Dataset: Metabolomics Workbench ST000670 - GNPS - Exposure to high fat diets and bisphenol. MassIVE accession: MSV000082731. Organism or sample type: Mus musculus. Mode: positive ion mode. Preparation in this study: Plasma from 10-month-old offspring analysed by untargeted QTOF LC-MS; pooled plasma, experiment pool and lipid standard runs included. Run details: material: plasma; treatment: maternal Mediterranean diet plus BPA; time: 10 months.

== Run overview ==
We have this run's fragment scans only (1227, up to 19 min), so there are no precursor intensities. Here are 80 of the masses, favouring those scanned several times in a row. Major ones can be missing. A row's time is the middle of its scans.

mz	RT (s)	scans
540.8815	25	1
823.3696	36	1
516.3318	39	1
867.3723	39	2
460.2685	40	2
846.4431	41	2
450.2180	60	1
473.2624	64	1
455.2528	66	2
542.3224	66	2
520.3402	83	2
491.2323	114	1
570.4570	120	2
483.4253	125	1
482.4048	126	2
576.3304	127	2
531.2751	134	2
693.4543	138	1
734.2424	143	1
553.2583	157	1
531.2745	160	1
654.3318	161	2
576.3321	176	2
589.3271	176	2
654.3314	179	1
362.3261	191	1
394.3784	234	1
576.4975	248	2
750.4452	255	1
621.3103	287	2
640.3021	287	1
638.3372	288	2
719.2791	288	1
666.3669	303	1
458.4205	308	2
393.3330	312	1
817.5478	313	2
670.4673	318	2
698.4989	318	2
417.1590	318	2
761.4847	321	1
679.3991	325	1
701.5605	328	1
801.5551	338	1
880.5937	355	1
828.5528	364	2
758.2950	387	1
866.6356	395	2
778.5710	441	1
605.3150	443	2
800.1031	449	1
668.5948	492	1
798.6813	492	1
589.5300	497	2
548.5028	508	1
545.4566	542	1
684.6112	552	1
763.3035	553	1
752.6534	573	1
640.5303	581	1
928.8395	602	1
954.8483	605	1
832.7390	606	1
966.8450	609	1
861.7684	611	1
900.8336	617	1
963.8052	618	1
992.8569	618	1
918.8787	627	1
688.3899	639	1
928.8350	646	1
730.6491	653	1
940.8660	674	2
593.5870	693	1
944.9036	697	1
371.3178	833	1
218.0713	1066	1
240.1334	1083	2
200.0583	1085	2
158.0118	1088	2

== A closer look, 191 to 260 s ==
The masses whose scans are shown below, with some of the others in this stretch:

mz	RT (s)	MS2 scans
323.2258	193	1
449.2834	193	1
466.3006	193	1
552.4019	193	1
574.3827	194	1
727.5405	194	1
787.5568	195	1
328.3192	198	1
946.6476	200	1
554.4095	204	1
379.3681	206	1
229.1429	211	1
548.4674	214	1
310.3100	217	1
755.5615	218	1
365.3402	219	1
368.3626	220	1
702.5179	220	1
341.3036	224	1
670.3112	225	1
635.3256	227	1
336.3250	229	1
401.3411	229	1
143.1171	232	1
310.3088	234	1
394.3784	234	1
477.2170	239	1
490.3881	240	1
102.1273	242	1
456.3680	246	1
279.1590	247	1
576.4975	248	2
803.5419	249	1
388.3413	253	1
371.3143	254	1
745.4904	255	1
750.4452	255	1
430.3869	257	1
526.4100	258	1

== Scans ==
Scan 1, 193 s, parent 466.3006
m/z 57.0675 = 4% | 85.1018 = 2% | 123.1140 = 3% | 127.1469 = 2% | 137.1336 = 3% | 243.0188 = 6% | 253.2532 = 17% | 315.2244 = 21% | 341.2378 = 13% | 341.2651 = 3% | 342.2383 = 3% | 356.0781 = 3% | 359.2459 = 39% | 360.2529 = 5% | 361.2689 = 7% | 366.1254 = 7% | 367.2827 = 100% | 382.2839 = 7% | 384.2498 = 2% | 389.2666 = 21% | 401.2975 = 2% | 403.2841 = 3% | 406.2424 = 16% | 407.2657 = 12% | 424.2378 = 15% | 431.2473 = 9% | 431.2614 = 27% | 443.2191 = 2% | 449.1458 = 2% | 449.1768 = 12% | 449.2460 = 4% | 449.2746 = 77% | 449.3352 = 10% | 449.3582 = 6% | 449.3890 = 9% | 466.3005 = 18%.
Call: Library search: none. Tentative formulas, best first: C26H44NO4S+ 0.14. Mass differences fit NH3 to 449.2746, H2O + NH3 to 431.2614.

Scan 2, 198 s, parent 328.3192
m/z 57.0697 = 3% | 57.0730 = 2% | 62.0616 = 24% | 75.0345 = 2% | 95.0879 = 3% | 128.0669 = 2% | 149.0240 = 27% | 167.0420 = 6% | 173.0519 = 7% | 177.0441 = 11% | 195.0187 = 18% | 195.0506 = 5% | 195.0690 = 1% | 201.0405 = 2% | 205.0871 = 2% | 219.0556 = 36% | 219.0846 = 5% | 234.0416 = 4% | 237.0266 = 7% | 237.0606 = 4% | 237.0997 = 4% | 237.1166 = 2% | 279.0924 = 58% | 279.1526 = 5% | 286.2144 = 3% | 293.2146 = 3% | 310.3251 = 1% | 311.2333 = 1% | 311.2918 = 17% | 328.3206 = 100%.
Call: Best ion formula, uncertain: C20H42NO2+. A better scan would help confirm this. Some main peaks are unassigned, so the spectrum may be mixed.

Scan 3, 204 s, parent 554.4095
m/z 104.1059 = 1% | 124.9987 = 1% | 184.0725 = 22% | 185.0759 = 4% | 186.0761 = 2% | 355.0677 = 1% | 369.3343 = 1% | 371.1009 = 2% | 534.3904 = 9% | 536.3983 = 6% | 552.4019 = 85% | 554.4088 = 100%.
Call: Tentatively the lipid LPC 20:0 (C28H58NO7P, [M+H]+). What was isolated is the M+2 isotope of that ion.

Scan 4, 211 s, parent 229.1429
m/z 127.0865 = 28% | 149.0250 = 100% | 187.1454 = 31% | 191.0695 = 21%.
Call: Best ion formula, uncertain: C12H21O4+. Possibly formed in the source. Some main peaks are unassigned, so the spectrum may be mixed.

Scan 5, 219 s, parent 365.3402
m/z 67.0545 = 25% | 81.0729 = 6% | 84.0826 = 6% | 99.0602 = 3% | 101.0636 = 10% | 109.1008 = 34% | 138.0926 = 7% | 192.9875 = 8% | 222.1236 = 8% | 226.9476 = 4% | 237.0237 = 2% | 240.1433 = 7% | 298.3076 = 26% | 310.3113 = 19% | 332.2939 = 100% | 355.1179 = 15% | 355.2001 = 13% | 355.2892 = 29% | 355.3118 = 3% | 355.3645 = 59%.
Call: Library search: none. No formula scored well. Low-mass fragments fit 109.1008 C8H13+, 67.0545 C5H7+.

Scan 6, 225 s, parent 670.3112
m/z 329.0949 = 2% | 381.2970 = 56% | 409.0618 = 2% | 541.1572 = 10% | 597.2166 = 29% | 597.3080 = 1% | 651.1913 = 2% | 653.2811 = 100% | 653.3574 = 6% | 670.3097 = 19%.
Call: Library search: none. Tentative formulas, best first: C32H48NO14+ 0.16; C36H45N3NaO8+ 0.09; C29H52NO14S+ 0.08. Mass differences fit NH3 to 653.2811.

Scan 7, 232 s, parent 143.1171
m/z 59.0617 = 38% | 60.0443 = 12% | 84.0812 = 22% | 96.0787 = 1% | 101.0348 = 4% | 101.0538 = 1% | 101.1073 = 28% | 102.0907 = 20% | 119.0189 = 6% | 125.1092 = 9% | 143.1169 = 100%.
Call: Ion formula C7H15N2O+; adduct and structure open.

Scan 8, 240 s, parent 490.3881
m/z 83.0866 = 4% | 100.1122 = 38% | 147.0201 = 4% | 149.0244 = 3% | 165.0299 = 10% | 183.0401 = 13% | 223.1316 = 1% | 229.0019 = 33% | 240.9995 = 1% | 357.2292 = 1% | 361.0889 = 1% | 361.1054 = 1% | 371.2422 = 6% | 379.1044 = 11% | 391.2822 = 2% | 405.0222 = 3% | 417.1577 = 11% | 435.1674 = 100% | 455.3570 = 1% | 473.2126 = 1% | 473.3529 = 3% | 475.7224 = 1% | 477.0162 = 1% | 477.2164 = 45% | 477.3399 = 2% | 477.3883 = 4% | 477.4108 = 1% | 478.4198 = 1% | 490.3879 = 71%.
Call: Best ion formula, uncertain: C30H52NO4+. A better scan would help confirm this. Some main peaks are unassigned, so the spectrum may be mixed.

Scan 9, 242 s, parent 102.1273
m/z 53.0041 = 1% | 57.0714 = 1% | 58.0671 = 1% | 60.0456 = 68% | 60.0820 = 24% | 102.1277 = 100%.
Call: Best ion formula, uncertain: C6H16N+.

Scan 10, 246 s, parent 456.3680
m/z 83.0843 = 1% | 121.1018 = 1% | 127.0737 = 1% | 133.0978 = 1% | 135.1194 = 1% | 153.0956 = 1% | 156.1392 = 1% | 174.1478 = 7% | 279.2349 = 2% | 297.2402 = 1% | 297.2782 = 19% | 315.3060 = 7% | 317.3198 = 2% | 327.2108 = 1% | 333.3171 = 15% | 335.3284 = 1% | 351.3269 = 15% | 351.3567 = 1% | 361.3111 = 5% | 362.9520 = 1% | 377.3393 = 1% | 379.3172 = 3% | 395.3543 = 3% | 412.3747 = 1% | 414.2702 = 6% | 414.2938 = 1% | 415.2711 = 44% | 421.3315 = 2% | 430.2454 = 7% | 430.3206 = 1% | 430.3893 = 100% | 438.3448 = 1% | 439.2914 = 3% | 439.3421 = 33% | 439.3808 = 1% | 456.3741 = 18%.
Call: Best ion formula, uncertain: C26H50NO5+. A better scan would help confirm this. Some main peaks are unassigned, so the spectrum may be mixed.

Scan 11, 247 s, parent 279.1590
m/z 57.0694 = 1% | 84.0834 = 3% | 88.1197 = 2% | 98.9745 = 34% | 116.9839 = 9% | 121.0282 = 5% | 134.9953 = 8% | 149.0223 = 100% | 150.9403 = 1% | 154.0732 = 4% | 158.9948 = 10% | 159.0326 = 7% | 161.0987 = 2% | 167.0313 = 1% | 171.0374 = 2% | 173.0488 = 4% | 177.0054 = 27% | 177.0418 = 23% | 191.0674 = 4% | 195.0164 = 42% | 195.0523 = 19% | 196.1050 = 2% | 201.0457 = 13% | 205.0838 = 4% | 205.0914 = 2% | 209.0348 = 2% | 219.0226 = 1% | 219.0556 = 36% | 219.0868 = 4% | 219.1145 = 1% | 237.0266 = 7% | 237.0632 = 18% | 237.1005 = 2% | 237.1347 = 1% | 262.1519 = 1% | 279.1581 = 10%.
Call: Likely formula C16H22O4 ([M+H]+, ion C16H23O4+). Some main peaks are unassigned, so the spectrum may be mixed.

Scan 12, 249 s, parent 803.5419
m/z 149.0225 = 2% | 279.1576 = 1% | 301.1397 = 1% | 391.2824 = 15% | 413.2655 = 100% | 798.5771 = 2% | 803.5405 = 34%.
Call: Best ion formula, uncertain: C48H76NaO8+. Likely class: Benzene and substituted derivatives.

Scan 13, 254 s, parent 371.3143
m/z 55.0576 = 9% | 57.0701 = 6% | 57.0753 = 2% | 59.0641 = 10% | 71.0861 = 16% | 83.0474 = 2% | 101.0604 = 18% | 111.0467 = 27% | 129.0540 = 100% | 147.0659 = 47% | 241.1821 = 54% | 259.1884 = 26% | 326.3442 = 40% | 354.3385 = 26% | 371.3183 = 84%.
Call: Ion formula C22H43O4+; adduct and structure open. A better scan would help confirm this.

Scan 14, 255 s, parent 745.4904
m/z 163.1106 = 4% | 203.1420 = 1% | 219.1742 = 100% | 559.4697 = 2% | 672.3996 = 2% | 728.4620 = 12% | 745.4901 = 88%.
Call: Tentatively CC(C)(C)c1cc(Cn2c(=O)n(Cc3cc(C(C)(C)C)c(O)c(C(C)(C)C)c3)c(=O)n(Cc3cc(C(C)(C)C)c(O)c(C(C)(C)C)c3)c2=O)ccc1O (C44H61N3O6, [M+NH4]+). Likely class: Benzene and substituted derivatives.
Candidates for C44H61N3O6 [M+NH4]+, with the chance of each:
CC(C)(C)c1cc(Cn2c(=O)n(Cc3cc(C(C)(C)C)c(O)c(C(C)(C)C)c3)c(=O)n(Cc3cc(C(C)(C)C)c(O)c(C(C)(C)C)c3)c2=O)ccc1O (0.67)
something else (0.33)

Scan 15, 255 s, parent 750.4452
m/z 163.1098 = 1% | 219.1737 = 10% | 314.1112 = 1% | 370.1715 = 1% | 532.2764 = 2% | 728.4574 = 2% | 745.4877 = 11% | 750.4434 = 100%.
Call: Comes out with scan 14, and the two masses fit one molecule, C44H61N3O6, as [M+NH4]+ there and [M+Na]+ here. The ion is then C44H61N3NaO6+.
Candidates for C44H61N3O6 [M+Na]+, with the chance of each:
CC(C)(C)c1cc(Cn2c(=O)n(Cc3cc(C(C)(C)C)c(O)c(C(C)(C)C)c3)c(=O)n(Cc3cc(C(C)(C)C)c(O)c(C(C)(C)C)c3)c2=O)ccc1O (0.43)
something else (0.57)

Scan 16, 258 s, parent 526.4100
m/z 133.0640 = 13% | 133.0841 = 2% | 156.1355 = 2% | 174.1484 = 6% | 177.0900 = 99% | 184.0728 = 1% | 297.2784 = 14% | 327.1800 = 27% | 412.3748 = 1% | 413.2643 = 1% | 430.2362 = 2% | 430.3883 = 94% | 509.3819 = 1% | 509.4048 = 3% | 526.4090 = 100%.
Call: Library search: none. Tentative formulas, best first: C30H56NO6+ 0.85.

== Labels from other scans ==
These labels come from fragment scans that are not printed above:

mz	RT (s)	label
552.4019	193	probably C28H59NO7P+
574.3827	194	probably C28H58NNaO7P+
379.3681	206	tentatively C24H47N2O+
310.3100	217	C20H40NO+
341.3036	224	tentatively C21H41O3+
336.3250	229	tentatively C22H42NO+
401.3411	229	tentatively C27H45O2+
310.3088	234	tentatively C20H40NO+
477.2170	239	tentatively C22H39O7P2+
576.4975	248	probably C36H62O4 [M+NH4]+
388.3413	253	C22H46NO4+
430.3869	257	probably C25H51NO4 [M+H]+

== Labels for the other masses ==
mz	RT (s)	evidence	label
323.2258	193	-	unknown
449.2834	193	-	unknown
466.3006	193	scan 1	unknown
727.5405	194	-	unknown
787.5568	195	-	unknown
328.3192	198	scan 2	tentatively C20H42NO2+ (the spectrum may be mixed)
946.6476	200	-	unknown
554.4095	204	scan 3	perhaps an isotope peak of C28H59NO7P+
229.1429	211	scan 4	tentatively C12H21O4+ (the spectrum may be mixed)
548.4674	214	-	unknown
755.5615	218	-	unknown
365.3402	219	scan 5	unknown
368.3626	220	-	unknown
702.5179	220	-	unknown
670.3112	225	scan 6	unknown
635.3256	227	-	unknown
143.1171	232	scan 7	C7H15N2O+
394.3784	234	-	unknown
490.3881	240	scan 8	tentatively C30H52NO4+ (the spectrum may be mixed)
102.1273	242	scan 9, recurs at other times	tentatively C6H16N+ (perhaps background, or a peak's tail)
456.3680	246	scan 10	tentatively C26H50NO5+ (the spectrum may be mixed)
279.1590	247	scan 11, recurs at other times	probably C16H22O4 [M+H]+ (the spectrum may be mixed) (perhaps background, or a peak's tail)
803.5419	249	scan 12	tentatively C48H76NaO8+
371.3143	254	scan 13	probably C22H43O4+
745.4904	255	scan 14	tentatively CC(C)(C)c1cc(Cn2c(=O)n(Cc3cc(C(C)(C)C)c(O)c(C(C)(C)C)c3)c(=O)n(Cc3cc(C(C)(C)C)c(O)c(C(C)(C)C)c3)c2=O)ccc1O, C44H61N3O6 [M+NH4]+, usually a lab contaminant
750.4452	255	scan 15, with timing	probably [M+Na]+ of the molecule that gives 745.4904 (C44H61N3O6), usually a lab contaminant
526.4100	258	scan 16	unknown

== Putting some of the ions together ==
- At 255 s, 2 masses probably come from one molecule, tentatively CC(C)(C)c1cc(Cn2c(=O)n(Cc3cc(C(C)(C)C)c(O)c(C(C)(C)C)c3)c(=O)n(Cc3cc(C(C)(C)C)c(O)c(C(C)(C)C)c3)c2=O)ccc1O (C44H61N3O6), usually a lab contaminant: 745.4904 [M+NH4]+ and 750.4452 [M+Na]+.